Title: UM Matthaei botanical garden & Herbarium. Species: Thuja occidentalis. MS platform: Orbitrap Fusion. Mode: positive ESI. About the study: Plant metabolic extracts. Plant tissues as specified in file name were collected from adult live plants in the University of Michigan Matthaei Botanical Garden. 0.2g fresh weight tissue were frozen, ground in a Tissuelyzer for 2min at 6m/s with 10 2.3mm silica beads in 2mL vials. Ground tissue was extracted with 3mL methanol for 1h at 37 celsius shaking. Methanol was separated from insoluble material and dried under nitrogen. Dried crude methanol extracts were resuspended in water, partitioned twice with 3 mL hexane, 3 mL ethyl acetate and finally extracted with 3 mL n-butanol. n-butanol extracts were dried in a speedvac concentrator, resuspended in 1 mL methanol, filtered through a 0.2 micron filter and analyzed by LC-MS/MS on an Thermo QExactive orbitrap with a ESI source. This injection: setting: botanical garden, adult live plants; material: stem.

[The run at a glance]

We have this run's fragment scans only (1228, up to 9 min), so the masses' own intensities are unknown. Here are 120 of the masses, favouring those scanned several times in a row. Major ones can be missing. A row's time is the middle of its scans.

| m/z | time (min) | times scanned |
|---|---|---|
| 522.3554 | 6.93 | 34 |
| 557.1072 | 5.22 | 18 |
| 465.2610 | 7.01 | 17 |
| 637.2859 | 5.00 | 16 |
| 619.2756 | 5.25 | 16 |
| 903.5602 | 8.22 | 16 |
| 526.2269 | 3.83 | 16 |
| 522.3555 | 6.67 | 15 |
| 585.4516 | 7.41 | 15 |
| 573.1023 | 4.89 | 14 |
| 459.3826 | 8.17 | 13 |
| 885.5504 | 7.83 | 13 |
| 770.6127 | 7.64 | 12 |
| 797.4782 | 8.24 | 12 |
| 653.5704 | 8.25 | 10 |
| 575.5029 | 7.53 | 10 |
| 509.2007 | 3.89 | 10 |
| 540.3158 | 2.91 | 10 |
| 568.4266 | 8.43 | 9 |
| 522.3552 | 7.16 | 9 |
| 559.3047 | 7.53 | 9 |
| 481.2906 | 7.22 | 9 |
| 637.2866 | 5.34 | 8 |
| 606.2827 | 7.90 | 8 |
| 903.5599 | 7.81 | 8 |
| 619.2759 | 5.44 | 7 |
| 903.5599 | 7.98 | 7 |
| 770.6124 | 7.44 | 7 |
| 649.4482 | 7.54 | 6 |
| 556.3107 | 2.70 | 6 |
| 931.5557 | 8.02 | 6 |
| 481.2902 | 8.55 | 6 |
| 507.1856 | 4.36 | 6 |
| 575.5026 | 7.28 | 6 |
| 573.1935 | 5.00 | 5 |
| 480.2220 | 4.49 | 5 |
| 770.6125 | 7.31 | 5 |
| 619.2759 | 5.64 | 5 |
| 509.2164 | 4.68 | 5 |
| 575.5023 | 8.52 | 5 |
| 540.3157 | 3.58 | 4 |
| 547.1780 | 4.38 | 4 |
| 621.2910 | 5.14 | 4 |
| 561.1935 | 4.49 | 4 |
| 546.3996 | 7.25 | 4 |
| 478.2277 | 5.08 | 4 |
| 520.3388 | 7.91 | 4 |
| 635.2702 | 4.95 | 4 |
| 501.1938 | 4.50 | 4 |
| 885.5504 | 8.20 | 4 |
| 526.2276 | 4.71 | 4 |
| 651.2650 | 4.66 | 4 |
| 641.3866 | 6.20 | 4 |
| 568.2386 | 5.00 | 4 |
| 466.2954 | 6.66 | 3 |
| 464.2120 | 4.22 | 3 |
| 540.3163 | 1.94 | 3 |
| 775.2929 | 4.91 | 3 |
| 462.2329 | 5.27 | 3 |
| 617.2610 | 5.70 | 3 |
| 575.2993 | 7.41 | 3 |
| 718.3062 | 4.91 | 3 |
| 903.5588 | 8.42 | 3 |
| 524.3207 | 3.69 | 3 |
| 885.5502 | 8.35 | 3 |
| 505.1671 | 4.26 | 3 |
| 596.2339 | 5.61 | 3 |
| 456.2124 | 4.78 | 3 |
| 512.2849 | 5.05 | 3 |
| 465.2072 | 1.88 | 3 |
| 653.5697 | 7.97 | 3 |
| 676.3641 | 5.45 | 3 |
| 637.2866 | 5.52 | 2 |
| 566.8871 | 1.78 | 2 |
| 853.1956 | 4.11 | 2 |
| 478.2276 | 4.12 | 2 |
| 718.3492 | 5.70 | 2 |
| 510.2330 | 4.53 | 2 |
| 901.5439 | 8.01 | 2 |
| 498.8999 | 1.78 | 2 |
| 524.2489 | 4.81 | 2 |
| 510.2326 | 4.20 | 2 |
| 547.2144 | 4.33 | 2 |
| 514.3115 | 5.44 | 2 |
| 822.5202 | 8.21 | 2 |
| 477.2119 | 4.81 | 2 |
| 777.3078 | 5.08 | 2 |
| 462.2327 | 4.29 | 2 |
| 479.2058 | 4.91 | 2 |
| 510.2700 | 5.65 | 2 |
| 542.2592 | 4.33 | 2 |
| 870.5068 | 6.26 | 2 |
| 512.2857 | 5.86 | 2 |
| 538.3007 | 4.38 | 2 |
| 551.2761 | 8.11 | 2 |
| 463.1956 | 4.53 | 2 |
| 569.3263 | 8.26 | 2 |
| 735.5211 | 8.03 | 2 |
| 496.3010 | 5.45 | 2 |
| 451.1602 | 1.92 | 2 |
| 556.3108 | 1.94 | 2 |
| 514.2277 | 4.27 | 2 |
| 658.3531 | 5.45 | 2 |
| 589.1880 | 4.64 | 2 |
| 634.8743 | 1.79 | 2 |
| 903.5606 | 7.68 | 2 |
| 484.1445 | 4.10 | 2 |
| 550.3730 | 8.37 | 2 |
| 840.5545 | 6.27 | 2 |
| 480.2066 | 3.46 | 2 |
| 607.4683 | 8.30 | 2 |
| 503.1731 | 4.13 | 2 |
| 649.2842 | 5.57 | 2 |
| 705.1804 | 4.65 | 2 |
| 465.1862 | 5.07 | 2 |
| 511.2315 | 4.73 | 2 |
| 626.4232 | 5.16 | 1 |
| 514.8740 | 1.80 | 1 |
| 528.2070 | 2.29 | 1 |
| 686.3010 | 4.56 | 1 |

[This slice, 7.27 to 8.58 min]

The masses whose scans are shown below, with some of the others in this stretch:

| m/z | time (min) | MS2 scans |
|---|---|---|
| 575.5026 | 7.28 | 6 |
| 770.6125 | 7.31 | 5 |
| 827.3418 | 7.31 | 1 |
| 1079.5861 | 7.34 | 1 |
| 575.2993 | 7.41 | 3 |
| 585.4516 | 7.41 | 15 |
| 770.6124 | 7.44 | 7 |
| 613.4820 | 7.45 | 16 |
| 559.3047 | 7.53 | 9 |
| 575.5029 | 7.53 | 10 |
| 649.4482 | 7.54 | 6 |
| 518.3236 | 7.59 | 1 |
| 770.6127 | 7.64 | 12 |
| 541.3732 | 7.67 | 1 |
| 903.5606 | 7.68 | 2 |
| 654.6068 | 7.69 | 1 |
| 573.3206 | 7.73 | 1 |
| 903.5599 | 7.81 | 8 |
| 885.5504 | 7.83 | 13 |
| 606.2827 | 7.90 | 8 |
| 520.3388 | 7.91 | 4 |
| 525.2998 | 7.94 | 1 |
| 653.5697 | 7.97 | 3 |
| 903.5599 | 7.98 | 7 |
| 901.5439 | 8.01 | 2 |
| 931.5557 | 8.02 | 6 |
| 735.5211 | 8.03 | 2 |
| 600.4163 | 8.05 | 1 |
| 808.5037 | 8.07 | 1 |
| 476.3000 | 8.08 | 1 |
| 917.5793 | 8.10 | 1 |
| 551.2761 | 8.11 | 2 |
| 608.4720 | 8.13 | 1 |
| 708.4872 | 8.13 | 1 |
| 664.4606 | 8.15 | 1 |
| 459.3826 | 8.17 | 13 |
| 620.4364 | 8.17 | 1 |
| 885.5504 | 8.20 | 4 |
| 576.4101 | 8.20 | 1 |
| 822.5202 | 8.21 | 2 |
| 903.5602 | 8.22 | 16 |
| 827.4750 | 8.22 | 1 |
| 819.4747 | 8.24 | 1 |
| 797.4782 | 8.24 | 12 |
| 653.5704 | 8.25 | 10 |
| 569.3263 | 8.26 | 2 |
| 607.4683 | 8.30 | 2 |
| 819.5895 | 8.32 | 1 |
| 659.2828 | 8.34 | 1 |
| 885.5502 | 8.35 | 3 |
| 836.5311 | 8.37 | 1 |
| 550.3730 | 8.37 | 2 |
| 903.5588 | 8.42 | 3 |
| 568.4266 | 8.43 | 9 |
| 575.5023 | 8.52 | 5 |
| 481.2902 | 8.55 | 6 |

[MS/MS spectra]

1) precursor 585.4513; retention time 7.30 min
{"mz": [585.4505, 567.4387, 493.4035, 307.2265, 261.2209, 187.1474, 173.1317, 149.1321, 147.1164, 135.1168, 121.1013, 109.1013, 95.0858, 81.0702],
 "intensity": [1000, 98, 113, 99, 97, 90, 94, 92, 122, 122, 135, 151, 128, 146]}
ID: Tentative composition C37H61O5+.
Annotated peaks:
585.4505 C37H61O5+ (precursor)
567.4387 C37H59O4+ (loss of H2O)
493.4035 C34H53O2+ (loss of C3H8O3)
307.2265 C19H31O3+
261.2209 C18H29O+
187.1474 C14H19+
173.1317 C13H17+
149.1321 C11H17+
147.1164 C11H15+
135.1168 C10H15+
121.1013 C9H13+
109.1013 C8H13+
95.0858 C7H11+
81.0702 C6H9+

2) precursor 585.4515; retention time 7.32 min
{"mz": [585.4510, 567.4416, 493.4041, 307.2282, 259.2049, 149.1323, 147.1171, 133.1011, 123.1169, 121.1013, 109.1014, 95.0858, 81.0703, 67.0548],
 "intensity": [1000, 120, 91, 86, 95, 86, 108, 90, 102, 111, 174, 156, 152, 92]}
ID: Tentative composition C37H61O5+.
Annotated peaks:
585.4510 C37H61O5+ (precursor)
567.4416 C37H59O4+ (loss of H2O)
493.4041 C34H53O2+ (loss of C3H8O3)
307.2282 C19H31O3+
259.2049 C18H27O+
149.1323 C11H17+
147.1171 C11H15+
133.1011 C10H13+
123.1169 C9H15+
121.1013 C9H13+
109.1014 C8H13+
95.0858 C7H11+
81.0703 C6H9+
67.0548 C5H7+

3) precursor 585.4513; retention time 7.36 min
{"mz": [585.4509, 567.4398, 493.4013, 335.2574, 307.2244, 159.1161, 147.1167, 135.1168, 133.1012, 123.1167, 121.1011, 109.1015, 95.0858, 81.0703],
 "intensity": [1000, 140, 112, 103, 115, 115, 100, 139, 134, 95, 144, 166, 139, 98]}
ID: Tentative composition C37H61O5+.
Annotated peaks:
585.4509 C37H61O5+ (precursor)
567.4398 C37H59O4+ (loss of H2O)
335.2574 C21H35O3+
159.1161 C12H15+
147.1167 C11H15+
135.1168 C10H15+
133.1012 C10H13+
123.1167 C9H15+
121.1011 C9H13+
109.1015 C8H13+
95.0858 C7H11+
81.0703 C6H9+

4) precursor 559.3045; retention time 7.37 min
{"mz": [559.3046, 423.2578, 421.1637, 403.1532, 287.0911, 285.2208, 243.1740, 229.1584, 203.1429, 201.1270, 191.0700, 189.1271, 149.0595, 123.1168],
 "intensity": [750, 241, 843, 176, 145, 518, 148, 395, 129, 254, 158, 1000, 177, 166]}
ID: Low-mass fragments fit 123.1168 C9H15+. Tentative formulas, best first: C28H48O9P+, score 0.42.

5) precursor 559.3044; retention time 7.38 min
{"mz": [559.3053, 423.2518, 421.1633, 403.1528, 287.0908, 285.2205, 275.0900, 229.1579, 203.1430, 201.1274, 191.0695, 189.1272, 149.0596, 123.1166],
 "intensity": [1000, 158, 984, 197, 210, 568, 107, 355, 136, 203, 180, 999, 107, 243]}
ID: Tentative formulas, best first: C35H43O6+, score 0.61. If C35H43O6+: fragment formulas: 423.2518 C27H35O4+, 421.1633 C25H25O6+, 403.1528 C25H23O5+, 287.0908 C16H15O5+, 285.2205 C20H29O+, 229.1579 C16H21O+, 203.1430 C14H19O+, 201.1274 C14H17O+, 191.0695 C11H11O3+, 189.1272 C13H17O+, 149.0596 C9H9O2+, 123.1166 C9H15+.

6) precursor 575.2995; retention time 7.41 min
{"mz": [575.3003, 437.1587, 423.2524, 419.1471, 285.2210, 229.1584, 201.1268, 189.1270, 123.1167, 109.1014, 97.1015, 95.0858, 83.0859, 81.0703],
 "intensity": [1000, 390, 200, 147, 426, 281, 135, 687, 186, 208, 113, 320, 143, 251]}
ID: Tentative composition C35H43O7+.
Annotated peaks:
575.3003 C35H43O7+ (precursor)
437.1587 C25H25O7+ (loss of C10H18)
423.2524 C27H35O4+ (loss of C8H8O3)
285.2210 C20H29O+
229.1584 C16H21O+
201.1268 C14H17O+
189.1270 C13H17O+
123.1167 C9H15+
109.1014 C8H13+
97.1015 C7H13+
95.0858 C7H11+
83.0859 C6H11+
81.0703 C6H9+

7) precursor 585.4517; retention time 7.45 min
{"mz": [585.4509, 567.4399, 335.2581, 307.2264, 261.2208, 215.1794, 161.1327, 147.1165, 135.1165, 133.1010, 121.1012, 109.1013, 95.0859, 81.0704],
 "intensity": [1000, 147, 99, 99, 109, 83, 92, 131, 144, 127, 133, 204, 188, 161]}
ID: Tentative composition C37H61O5+.
Annotated peaks:
585.4509 C37H61O5+ (precursor)
567.4399 C37H59O4+ (loss of H2O)
335.2581 C21H35O3+
307.2264 C19H31O3+
261.2208 C18H29O+
215.1794 C16H23+
161.1327 C12H17+
147.1165 C11H15+
135.1165 C10H15+
133.1010 C10H13+
121.1012 C9H13+
109.1013 C8H13+
95.0859 C7H11+
81.0704 C6H9+

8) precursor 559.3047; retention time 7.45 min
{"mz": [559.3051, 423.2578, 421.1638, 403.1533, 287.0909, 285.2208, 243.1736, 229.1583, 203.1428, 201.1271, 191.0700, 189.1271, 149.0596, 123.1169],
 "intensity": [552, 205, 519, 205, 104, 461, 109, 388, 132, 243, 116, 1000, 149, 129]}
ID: Tentative formulas, best first: C35H43O6+, score 0.86. If C35H43O6+: fragment formulas: 421.1638 C25H25O6+, 403.1533 C25H23O5+, 287.0909 C16H15O5+, 285.2208 C20H29O+, 243.1736 C17H23O+, 229.1583 C16H21O+, 203.1428 C14H19O+, 201.1271 C14H17O+, 191.0700 C11H11O3+, 189.1271 C13H17O+, 149.0596 C9H9O2+, 123.1169 C9H15+.

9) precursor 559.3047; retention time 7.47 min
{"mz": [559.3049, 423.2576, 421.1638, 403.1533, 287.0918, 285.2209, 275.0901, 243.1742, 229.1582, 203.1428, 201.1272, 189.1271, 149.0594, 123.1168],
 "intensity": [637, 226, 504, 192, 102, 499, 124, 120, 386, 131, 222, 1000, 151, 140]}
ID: Low-mass fragments fit 123.1168 C9H15+. Tentative formulas, best first: C30H48NaO6S+, score 0.12.

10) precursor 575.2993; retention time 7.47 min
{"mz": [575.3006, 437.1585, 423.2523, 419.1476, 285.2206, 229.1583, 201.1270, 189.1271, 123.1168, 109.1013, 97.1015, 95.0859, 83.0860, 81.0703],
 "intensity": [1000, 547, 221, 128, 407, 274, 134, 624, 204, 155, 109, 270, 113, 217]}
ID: Tentative composition C35H43O7+.
Annotated peaks:
575.3006 C35H43O7+ (precursor)
437.1585 C25H25O7+ (loss of C10H18)
423.2523 C27H35O4+ (loss of C8H8O3)
419.1476 C25H23O6+ (loss of C10H20O)
285.2206 C20H29O+
229.1583 C16H21O+
201.1270 C14H17O+
189.1271 C13H17O+
123.1168 C9H15+
109.1013 C8H13+
97.1015 C7H13+
95.0859 C7H11+
83.0860 C6H11+
81.0703 C6H9+

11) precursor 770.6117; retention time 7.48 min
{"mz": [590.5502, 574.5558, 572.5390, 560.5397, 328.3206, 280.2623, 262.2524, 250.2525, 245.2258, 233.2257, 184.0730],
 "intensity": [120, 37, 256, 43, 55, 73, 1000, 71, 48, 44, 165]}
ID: [M+H]+ of HexCer 38:2;O3, C44H83NO9.
Annotated peaks:
590.5502 C38H72NO3+ (loss of C6H12O6)
572.5390 C38H70NO2+ (loss of C6H14O7)
560.5397 C37H70NO2+
328.3206 C20H42NO2+
280.2623 C18H34NO+
262.2524 C18H32N+
250.2525 C17H32N+
245.2258 C18H29+
233.2257 C17H29+

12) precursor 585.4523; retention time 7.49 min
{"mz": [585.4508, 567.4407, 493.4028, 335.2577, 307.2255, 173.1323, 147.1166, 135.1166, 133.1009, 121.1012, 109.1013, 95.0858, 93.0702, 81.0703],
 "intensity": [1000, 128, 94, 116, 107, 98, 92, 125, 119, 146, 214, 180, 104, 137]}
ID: Composition C37H61O5+; not identified further.
Annotated peaks:
585.4508 C37H61O5+ (precursor)
567.4407 C37H59O4+ (loss of H2O)
493.4028 C34H53O2+ (loss of C3H8O3)
335.2577 C21H35O3+
307.2255 C19H31O3+
173.1323 C13H17+
147.1166 C11H15+
135.1166 C10H15+
133.1009 C10H13+
121.1012 C9H13+
109.1013 C8H13+
95.0858 C7H11+
93.0702 C7H9+
81.0703 C6H9+

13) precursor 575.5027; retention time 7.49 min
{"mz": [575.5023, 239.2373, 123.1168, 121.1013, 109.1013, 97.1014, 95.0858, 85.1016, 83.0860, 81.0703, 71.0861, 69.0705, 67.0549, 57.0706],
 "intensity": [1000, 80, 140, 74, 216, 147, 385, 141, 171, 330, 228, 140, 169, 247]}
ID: C37H67O4+; most likely C37H68O5 as [M+H-H2O]+. No structure assigned.
Annotated peaks:
575.5023 C37H67O4+ (precursor)
239.2373 C16H31O+
123.1168 C9H15+
121.1013 C9H13+
109.1013 C8H13+
97.1014 C7H13+
95.0858 C7H11+
85.1016 C6H13+
83.0860 C6H11+
81.0703 C6H9+
71.0861 C5H11+
69.0705 C5H9+
67.0549 C5H7+
57.0706 C4H9+

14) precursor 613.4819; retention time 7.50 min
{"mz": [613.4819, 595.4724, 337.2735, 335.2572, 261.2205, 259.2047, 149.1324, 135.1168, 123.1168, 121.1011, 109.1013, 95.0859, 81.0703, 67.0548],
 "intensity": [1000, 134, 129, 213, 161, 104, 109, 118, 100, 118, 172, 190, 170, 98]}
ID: Composition C39H65O5+; not identified further.
Annotated peaks:
613.4819 C39H65O5+ (precursor)
595.4724 C39H63O4+ (loss of H2O)
337.2735 C21H37O3+
335.2572 C21H35O3+
261.2205 C18H29O+
259.2047 C18H27O+
149.1324 C11H17+
135.1168 C10H15+
123.1168 C9H15+
121.1011 C9H13+
109.1013 C8H13+
95.0859 C7H11+
81.0703 C6H9+
67.0548 C5H7+

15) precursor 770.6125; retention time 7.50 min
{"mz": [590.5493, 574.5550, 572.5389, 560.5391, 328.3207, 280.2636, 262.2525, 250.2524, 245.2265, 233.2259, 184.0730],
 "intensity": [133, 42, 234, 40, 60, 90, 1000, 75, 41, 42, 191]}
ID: [M+H]+ of HexCer 38:2;O3, C44H83NO9.
Annotated peaks:
590.5493 C38H72NO3+ (loss of C6H12O6)
574.5550 C38H72NO2+ (loss of C6H12O7)
572.5389 C38H70NO2+ (loss of C6H14O7)
560.5391 C37H70NO2+
328.3207 C20H42NO2+
280.2636 C18H34NO+
262.2525 C18H32N+
250.2524 C17H32N+
245.2265 C18H29+
233.2259 C17H29+

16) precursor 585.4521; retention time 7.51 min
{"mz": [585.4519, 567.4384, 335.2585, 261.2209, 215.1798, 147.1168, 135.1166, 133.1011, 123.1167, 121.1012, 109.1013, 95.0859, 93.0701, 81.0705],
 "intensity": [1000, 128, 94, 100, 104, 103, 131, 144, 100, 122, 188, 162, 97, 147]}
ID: Composition C37H61O5+; not identified further.
Annotated peaks:
585.4519 C37H61O5+ (precursor)
567.4384 C37H59O4+ (loss of H2O)
335.2585 C21H35O3+
261.2209 C18H29O+
215.1798 C16H23+
147.1168 C11H15+
135.1166 C10H15+
133.1011 C10H13+
123.1167 C9H15+
121.1012 C9H13+
109.1013 C8H13+
95.0859 C7H11+
93.0701 C7H9+
81.0705 C6H9+

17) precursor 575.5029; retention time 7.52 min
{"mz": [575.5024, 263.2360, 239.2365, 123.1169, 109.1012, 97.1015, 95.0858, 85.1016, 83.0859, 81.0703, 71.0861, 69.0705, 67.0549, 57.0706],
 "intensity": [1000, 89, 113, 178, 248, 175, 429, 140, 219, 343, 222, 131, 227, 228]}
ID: C37H67O4+; most likely C37H68O5 as [M+H-H2O]+. No structure assigned. Class: Glycerolipids.
Annotated peaks:
575.5024 C37H67O4+ (precursor)
263.2360 C18H31O+
239.2365 C16H31O+
123.1169 C9H15+
109.1012 C8H13+
97.1015 C7H13+
95.0858 C7H11+
85.1016 C6H13+
83.0859 C6H11+
81.0703 C6H9+
71.0861 C5H11+
69.0705 C5H9+
67.0549 C5H7+
57.0706 C4H9+

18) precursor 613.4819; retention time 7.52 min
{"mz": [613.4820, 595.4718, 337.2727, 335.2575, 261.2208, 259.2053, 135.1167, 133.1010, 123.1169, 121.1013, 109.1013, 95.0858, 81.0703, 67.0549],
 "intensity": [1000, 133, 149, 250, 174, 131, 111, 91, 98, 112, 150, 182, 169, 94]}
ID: Composition C39H65O5+; not identified further.
Annotated peaks:
613.4820 C39H65O5+ (precursor)
595.4718 C39H63O4+ (loss of H2O)
337.2727 C21H37O3+
335.2575 C21H35O3+
261.2208 C18H29O+
259.2053 C18H27O+
135.1167 C10H15+
133.1010 C10H13+
123.1169 C9H15+
121.1013 C9H13+
109.1013 C8H13+
95.0858 C7H11+
81.0703 C6H9+
67.0549 C5H7+

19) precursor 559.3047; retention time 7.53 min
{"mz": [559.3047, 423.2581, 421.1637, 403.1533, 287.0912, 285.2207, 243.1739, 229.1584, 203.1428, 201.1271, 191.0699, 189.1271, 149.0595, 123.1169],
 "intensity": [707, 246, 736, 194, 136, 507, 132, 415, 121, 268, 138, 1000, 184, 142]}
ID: The ion is best explained as C35H43O6+.
Annotated peaks:
559.3047 C35H43O6+ (precursor)
421.1637 C25H25O6+ (loss of C10H18)
403.1533 C25H23O5+ (loss of C10H20O)
287.0912 C16H15O5+
285.2207 C20H29O+
243.1739 C17H23O+
229.1584 C16H21O+
203.1428 C14H19O+
201.1271 C14H17O+
191.0699 C11H11O3+
189.1271 C13H17O+
149.0595 C9H9O2+
123.1169 C9H15+

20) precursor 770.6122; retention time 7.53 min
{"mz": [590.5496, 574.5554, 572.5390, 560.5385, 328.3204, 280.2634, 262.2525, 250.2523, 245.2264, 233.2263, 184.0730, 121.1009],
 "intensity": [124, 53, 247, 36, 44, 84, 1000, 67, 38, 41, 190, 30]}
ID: [M+H]+ of HexCer 38:2;O3, C44H83NO9.
Annotated peaks:
590.5496 C38H72NO3+ (loss of C6H12O6)
574.5554 C38H72NO2+ (loss of C6H12O7)
572.5390 C38H70NO2+ (loss of C6H14O7)
328.3204 C20H42NO2+
280.2634 C18H34NO+
262.2525 C18H32N+
250.2523 C17H32N+
233.2263 C17H29+

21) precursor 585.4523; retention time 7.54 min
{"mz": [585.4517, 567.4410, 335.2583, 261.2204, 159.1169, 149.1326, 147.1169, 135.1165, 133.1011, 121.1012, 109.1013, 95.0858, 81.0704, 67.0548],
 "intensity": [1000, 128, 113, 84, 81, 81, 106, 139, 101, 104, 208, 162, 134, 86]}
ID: Composition C37H61O5+; not identified further.
Annotated peaks:
585.4517 C37H61O5+ (precursor)
567.4410 C37H59O4+ (loss of H2O)
335.2583 C21H35O3+
261.2204 C18H29O+
159.1169 C12H15+
149.1326 C11H17+
147.1169 C11H15+
135.1165 C10H15+
133.1011 C10H13+
121.1012 C9H13+
109.1013 C8H13+
95.0858 C7H11+
81.0704 C6H9+
67.0548 C5H7+

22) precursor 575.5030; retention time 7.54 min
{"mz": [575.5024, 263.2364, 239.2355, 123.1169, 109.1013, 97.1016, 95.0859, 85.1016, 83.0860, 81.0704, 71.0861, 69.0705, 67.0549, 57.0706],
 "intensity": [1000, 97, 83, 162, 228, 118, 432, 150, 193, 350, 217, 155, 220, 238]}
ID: C37H67O4+; most likely C37H68O5 as [M+H-H2O]+. No structure assigned.
Annotated peaks:
575.5024 C37H67O4+ (precursor)
263.2364 C18H31O+
123.1169 C9H15+
109.1013 C8H13+
97.1016 C7H13+
95.0859 C7H11+
85.1016 C6H13+
83.0860 C6H11+
81.0704 C6H9+
71.0861 C5H11+
69.0705 C5H9+
67.0549 C5H7+
57.0706 C4H9+

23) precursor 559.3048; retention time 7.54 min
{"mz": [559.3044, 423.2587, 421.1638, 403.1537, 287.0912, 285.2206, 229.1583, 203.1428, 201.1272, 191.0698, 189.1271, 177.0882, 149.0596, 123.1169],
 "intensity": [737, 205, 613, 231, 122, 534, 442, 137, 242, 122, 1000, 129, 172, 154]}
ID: Low-mass fragments fit 123.1169 C9H15+. Tentative formulas, best first: C30H48NaO6S+, score 0.08.

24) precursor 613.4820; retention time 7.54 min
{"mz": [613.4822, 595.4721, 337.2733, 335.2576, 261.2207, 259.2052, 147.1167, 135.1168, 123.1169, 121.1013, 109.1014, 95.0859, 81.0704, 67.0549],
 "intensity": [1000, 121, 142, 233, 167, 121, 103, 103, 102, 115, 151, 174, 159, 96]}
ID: Composition C39H65O5+; not identified further. Class: Glycerolipids.
Annotated peaks:
613.4822 C39H65O5+ (precursor)
595.4721 C39H63O4+ (loss of H2O)
337.2733 C21H37O3+
335.2576 C21H35O3+
261.2207 C18H29O+
259.2052 C18H27O+
147.1167 C11H15+
135.1168 C10H15+
123.1169 C9H15+
121.1013 C9H13+
109.1014 C8H13+
95.0859 C7H11+
81.0704 C6H9+
67.0549 C5H7+

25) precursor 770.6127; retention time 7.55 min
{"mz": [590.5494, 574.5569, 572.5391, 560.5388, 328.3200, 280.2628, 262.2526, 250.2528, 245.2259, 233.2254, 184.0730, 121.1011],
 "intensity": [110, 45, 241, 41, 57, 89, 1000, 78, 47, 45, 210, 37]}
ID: [M+H]+ of HexCer 38:2;O3, C44H83NO9.
Annotated peaks:
590.5494 C38H72NO3+ (loss of C6H12O6)
574.5569 C38H72NO2+ (loss of C6H12O7)
572.5391 C38H70NO2+ (loss of C6H14O7)
560.5388 C37H70NO2+
328.3200 C20H42NO2+
280.2628 C18H34NO+
262.2526 C18H32N+
250.2528 C17H32N+
245.2259 C18H29+
233.2254 C17H29+

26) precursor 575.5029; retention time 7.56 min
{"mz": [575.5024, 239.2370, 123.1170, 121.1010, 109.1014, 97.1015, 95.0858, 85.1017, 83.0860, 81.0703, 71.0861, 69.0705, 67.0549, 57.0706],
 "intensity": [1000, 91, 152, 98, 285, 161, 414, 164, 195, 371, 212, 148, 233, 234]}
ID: C37H67O4+; most likely C37H68O5 as [M+H-H2O]+. No structure assigned. Class: Glycerolipids.
Annotated peaks:
575.5024 C37H67O4+ (precursor)
239.2370 C16H31O+
123.1170 C9H15+
121.1010 C9H13+
109.1014 C8H13+
97.1015 C7H13+
95.0858 C7H11+
85.1017 C6H13+
83.0860 C6H11+
81.0703 C6H9+
71.0861 C5H11+
69.0705 C5H9+
67.0549 C5H7+
57.0706 C4H9+

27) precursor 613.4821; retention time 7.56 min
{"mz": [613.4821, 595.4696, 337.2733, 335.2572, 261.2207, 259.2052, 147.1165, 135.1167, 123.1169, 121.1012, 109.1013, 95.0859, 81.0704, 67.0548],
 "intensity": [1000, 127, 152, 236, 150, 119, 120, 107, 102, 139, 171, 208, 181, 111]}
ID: Composition C39H65O5+; not identified further.
Annotated peaks:
613.4821 C39H65O5+ (precursor)
595.4696 C39H63O4+ (loss of H2O)
337.2733 C21H37O3+
335.2572 C21H35O3+
261.2207 C18H29O+
259.2052 C18H27O+
147.1165 C11H15+
135.1167 C10H15+
123.1169 C9H15+
121.1012 C9H13+
109.1013 C8H13+
95.0859 C7H11+
81.0704 C6H9+
67.0548 C5H7+

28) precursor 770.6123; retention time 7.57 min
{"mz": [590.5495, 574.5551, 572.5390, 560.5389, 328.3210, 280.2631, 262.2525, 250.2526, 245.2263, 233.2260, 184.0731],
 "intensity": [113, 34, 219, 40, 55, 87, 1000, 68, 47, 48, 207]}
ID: [M+H]+ of HexCer 38:2;O3, C44H83NO9.
Annotated peaks:
590.5495 C38H72NO3+ (loss of C6H12O6)
572.5390 C38H70NO2+ (loss of C6H14O7)
560.5389 C37H70NO2+
328.3210 C20H42NO2+
280.2631 C18H34NO+
262.2525 C18H32N+
250.2526 C17H32N+
245.2263 C18H29+
233.2260 C17H29+

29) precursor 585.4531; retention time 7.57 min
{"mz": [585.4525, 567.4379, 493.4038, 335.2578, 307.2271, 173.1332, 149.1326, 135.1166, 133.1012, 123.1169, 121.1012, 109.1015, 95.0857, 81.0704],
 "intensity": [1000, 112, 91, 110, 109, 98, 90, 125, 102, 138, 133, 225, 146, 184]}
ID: Tentative composition C37H61O5+.
Annotated peaks:
585.4525 C37H61O5+ (precursor)
493.4038 C34H53O2+ (loss of C3H8O3)
335.2578 C21H35O3+
307.2271 C19H31O3+
173.1332 C13H17+
149.1326 C11H17+
135.1166 C10H15+
133.1012 C10H13+
123.1169 C9H15+
121.1012 C9H13+
109.1015 C8H13+
95.0857 C7H11+
81.0704 C6H9+

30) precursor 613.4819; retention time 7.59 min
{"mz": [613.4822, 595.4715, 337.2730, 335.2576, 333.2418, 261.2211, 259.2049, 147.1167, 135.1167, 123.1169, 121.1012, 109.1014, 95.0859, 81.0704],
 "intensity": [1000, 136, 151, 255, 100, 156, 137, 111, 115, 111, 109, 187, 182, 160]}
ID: C39H65O5+; most likely C39H64O5 as [M+H]+. No structure assigned.
Annotated peaks:
613.4822 C39H65O5+ (precursor)
595.4715 C39H63O4+ (loss of H2O)
337.2730 C21H37O3+
335.2576 C21H35O3+
333.2418 C21H33O3+
261.2211 C18H29O+
259.2049 C18H27O+
147.1167 C11H15+
135.1167 C10H15+
123.1169 C9H15+
121.1012 C9H13+
109.1014 C8H13+
95.0859 C7H11+
81.0704 C6H9+

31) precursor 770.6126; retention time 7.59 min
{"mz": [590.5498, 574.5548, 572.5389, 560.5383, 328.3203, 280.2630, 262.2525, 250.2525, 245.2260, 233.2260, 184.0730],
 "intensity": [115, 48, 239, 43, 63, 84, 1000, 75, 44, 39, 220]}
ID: C44H84NO9+; most likely C44H83NO9 as [M+H]+. No structure assigned.
Annotated peaks:
590.5498 C38H72NO3+ (loss of C6H12O6)
574.5548 C38H72NO2+ (loss of C6H12O7)
572.5389 C38H70NO2+ (loss of C6H14O7)
560.5383 C37H70NO2+
328.3203 C20H42NO2+
280.2630 C18H34NO+
262.2525 C18H32N+
250.2525 C17H32N+
245.2260 C18H29+

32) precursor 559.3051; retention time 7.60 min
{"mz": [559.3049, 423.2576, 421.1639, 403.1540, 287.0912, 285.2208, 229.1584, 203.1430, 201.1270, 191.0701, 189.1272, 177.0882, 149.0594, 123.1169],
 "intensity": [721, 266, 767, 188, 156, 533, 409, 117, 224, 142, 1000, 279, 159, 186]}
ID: Low-mass fragments fit 123.1169 C9H15+. Tentative formulas, best first: C30H48NaO6S+, score 0.10.

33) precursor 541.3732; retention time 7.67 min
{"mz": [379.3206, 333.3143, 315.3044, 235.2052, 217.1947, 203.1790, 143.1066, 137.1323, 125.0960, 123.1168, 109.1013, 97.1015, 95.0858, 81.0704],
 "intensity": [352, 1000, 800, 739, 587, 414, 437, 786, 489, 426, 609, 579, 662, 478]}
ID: Tentative composition C30H53O8+.
Annotated peaks:
379.3206 C24H43O3+ (loss of C6H10O5)
333.3143 C23H41O+
315.3044 C23H39+
235.2052 C16H27O+
217.1947 C16H25+
203.1790 C15H23+
143.1066 C8H15O2+
137.1323 C10H17+
125.0960 C8H13O+
123.1168 C9H15+
109.1013 C8H13+
97.1015 C7H13+
95.0858 C7H11+
81.0704 C6H9+

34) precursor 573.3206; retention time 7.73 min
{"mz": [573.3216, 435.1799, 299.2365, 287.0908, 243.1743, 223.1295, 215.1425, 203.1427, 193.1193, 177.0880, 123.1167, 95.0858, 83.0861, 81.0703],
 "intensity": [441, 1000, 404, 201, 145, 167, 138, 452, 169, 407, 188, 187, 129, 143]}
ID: Low-mass fragments fit 123.1167 C9H15+, 95.0858 C7H11+, 83.0861 C6H11+, 81.0703 C6H9+. Tentative formulas, best first: C28H49N2O8S+, score 0.16.

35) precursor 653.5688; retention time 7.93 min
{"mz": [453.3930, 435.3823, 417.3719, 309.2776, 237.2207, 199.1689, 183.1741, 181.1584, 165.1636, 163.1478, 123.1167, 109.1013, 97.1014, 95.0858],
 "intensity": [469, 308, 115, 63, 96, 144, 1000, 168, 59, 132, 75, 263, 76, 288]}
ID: Tentative composition C40H77O6+.
Annotated peaks:
453.3930 C28H53O4+
435.3823 C28H51O3+
309.2776 C20H37O2+
237.2207 C16H29O+
199.1689 C12H23O2+
183.1741 C12H23O+
181.1584 C12H21O+
165.1636 C12H21+
163.1478 C12H19+
123.1167 C9H15+
109.1013 C8H13+
97.1014 C7H13+
95.0858 C7H11+

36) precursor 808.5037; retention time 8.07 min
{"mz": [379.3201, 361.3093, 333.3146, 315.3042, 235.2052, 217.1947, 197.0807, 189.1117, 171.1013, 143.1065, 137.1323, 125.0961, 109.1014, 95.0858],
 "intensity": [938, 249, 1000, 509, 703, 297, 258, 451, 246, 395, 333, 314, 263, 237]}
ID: Tentative composition C40H74NO15+.
Annotated peaks:
379.3201 C24H43O3+
361.3093 C24H41O2+
333.3146 C23H41O+
315.3042 C23H39+
235.2052 C16H27O+
217.1947 C16H25+
197.0807 C10H13O4+
189.1117 C9H17O4+
171.1013 C9H15O3+
143.1065 C8H15O2+
137.1323 C10H17+
125.0961 C8H13O+
109.1014 C8H13+
95.0858 C7H11+

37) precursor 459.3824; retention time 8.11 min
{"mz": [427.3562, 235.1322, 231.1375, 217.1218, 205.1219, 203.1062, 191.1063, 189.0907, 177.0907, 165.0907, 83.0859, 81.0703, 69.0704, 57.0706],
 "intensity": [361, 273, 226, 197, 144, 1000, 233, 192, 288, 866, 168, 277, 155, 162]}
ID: Composition C30H51O3+; not identified further. This scan alone may not settle the call.
Annotated peaks:
427.3562 C29H47O2+ (loss of CH4O)
235.1322 C14H19O3+
231.1375 C15H19O2+
217.1218 C14H17O2+
205.1219 C13H17O2+
203.1062 C13H15O2+
191.1063 C12H15O2+
189.0907 C12H13O2+
177.0907 C11H13O2+
165.0907 C10H13O2+
83.0859 C6H11+
81.0703 C6H9+
69.0704 C5H9+
57.0706 C4H9+

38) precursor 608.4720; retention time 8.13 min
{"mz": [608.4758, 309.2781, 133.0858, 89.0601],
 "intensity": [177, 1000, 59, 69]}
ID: C32H66NO9+; most likely C32H62O9 as [M+NH4]+. No structure assigned. Class: Fatty Acyls.
Candidates for C32H62O9 [M+NH4]+, with the chance of each:
CCCCCCCCC=CCCCCCCCC(=O)OCCOCCOCCOCCOCCOCCOCCO (in silico) 21%
something else 79%
Annotated peaks:
608.4758 C32H66NO9+ (precursor)
309.2781 C20H37O2+

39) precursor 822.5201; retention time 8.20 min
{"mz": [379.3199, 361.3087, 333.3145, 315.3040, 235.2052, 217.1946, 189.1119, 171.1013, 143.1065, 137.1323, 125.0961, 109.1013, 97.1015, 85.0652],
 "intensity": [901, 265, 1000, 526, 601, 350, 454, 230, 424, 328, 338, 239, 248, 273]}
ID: C41H76NO15+; most likely C41H72O15 as [M+NH4]+. No structure assigned. Class: Prenol lipids.
Annotated peaks:
379.3199 C24H43O3+
361.3087 C24H41O2+
333.3145 C23H41O+
315.3040 C23H39+
235.2052 C16H27O+
217.1946 C16H25+
189.1119 C9H17O4+
171.1013 C9H15O3+
143.1065 C8H15O2+
137.1323 C10H17+
125.0961 C8H13O+
109.1013 C8H13+
97.1015 C7H13+
85.0652 C5H9O+

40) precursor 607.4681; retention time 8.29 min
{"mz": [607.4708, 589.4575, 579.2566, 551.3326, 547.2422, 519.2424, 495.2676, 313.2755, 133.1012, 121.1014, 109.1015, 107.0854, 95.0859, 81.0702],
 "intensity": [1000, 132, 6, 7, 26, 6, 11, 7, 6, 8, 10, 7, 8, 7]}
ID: Neutral losses: H2O to 589.4575. Tentative formulas, best first: C35H63N2O6+, score 0.77. The first would be C35H62N2O6 as [M+H]+. If C35H63N2O6+: assigned product ions: 589.4575 C35H61N2O5+, 313.2755 C19H37O3+, 133.1012 C10H13+, 121.1014 C9H13+, 109.1015 C8H13+, 107.0854 C8H11+, 95.0859 C7H11+, 81.0702 C6H9+.

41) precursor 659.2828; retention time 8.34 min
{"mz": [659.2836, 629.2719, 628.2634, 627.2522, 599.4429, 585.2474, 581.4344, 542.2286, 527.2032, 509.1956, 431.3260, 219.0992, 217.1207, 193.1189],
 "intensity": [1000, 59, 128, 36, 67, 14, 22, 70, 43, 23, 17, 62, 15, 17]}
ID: Tentative composition C36H44NaO10+.
Annotated peaks:
659.2836 C36H44NaO10+ (precursor)
629.2719 C35H42NaO9+ (loss of CH2O)
628.2634 C35H41NaO9+•
527.2032 C30H32NaO7+ (loss of C6H12O3)
509.1956 C30H30NaO6+ (loss of C6H14O4)
219.0992 C11H16NaO3+
217.1207 C12H18NaO2+

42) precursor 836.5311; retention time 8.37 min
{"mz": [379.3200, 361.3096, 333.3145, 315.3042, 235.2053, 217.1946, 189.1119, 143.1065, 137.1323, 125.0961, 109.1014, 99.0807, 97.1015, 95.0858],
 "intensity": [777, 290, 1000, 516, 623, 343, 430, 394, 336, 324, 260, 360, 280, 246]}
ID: Tentatively the lipid PI 34:2 (C43H79O13P, [M+H]+). What was isolated is the M+1 isotope of that ion.

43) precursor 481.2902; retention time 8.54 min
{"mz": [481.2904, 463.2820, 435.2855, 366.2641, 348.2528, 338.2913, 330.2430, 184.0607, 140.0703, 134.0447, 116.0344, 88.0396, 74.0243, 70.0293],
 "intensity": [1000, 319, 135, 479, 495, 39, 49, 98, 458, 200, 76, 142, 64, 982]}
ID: C25H41N2O7+; most likely C25H40N2O7 as [M+H]+. No structure assigned. Class: Carboxylic acids and derivatives.
Annotated peaks:
481.2904 C25H41N2O7+ (precursor)
463.2820 C25H39N2O6+ (loss of H2O)
435.2855 C24H39N2O5+ (loss of CH2O2)
366.2641 C21H36NO4+ (loss of C4H5NO3)
348.2528 C21H34NO3+ (loss of C4H7NO4)
330.2430 C21H32NO2+ (loss of C4H9NO5)
184.0607 C8H10NO4+
140.0703 C7H10NO2+
134.0447 C4H8NO4+
116.0344 C4H6NO3+
88.0396 C3H6NO2+
74.0243 C2H4NO2+
70.0293 C3H4NO+

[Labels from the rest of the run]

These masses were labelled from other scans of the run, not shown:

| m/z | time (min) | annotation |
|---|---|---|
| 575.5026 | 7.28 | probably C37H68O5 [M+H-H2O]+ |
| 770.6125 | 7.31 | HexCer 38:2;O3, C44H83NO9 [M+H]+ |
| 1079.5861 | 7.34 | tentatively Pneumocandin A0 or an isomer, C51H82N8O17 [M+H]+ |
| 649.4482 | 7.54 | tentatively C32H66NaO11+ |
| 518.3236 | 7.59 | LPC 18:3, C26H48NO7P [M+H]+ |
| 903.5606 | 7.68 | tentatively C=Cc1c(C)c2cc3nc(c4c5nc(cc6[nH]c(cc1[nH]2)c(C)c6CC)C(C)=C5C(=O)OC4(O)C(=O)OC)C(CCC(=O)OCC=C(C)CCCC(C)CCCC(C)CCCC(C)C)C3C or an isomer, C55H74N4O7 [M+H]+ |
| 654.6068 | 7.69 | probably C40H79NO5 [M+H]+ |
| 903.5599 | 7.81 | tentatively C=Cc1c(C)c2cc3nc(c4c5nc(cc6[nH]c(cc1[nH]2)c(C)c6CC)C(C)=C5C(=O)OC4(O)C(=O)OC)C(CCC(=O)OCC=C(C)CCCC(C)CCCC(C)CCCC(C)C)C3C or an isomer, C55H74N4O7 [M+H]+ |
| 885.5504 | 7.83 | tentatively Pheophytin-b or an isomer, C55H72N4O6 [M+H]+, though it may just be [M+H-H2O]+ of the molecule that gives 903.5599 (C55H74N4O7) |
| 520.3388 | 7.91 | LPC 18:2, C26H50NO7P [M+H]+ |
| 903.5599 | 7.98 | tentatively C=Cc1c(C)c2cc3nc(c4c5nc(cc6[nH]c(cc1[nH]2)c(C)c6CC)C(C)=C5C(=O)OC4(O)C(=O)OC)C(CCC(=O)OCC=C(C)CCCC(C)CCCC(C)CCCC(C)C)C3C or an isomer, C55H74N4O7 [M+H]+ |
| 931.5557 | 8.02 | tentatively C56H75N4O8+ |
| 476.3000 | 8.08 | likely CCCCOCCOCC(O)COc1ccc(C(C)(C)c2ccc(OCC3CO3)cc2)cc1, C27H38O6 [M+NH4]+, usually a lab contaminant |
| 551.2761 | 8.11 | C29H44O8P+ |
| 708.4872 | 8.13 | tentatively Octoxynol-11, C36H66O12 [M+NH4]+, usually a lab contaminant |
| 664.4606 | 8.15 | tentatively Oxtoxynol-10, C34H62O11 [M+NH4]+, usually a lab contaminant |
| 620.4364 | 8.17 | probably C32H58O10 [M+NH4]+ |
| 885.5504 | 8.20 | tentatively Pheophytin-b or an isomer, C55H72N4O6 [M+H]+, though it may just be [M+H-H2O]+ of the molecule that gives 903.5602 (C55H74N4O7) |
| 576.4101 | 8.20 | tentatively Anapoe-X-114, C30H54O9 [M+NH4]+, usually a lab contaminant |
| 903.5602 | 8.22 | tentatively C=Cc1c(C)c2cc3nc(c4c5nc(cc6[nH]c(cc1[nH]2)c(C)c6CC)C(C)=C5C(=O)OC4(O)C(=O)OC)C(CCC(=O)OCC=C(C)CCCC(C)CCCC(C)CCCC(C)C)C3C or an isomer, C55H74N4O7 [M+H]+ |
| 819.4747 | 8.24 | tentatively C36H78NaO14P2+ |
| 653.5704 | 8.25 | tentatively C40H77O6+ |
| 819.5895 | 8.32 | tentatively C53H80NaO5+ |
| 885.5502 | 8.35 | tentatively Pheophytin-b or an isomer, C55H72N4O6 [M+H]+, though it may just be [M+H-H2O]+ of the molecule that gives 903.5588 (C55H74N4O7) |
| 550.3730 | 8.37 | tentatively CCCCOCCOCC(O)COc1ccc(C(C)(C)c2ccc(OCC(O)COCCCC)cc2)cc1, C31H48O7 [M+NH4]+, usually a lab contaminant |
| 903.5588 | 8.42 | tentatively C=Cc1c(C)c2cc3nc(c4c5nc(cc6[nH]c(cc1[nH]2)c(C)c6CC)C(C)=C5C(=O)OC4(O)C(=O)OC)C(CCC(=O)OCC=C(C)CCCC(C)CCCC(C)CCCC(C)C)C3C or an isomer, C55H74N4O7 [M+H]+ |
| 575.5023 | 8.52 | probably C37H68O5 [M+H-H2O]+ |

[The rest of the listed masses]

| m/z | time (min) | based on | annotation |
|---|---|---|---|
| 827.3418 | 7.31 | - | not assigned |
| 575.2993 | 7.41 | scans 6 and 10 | tentatively C35H43O7+ |
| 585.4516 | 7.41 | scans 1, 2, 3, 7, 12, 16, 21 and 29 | tentatively C37H61O5+ |
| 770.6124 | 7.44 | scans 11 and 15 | HexCer 38:2;O3, C44H83NO9 [M+H]+ |
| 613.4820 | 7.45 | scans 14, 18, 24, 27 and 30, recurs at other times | probably C39H64O5 [M+H]+ (perhaps background, or a peak's tail) |
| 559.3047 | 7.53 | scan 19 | C35H43O6+ |
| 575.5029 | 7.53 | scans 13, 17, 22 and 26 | probably C37H68O5 [M+H-H2O]+ |
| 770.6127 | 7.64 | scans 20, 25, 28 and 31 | HexCer 38:2;O3, C44H83NO9 [M+H]+ |
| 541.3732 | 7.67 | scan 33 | tentatively C30H53O8+ |
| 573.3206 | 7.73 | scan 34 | not assigned |
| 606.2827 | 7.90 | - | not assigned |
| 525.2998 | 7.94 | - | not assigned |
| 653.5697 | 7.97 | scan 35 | tentatively C40H77O6+ |
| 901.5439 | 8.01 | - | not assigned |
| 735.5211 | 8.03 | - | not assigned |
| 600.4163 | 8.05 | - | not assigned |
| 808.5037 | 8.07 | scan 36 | tentatively C40H74NO15+ |
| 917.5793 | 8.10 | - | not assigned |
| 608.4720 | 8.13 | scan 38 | probably C32H62O9 [M+NH4]+ |
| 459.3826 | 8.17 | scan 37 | probably C30H51O3+ |
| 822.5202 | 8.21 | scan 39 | probably C41H72O15 [M+NH4]+ |
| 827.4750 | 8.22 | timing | probably [M+Na]+ of the molecule that gives 822.5202 (C41H72O15) |
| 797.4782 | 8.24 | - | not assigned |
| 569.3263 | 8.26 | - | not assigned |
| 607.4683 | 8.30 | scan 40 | not assigned |
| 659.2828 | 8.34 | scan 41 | tentatively C36H44NaO10+ |
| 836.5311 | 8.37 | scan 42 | perhaps an isotope peak of C43H80O13P+ |
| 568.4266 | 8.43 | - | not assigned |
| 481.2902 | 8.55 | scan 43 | probably C25H40N2O7 [M+H]+ |

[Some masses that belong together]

- At 8.21 min, 2 masses probably come from one molecule, C41H72O15: 822.5202 [M+NH4]+ and 827.4750 [M+Na]+.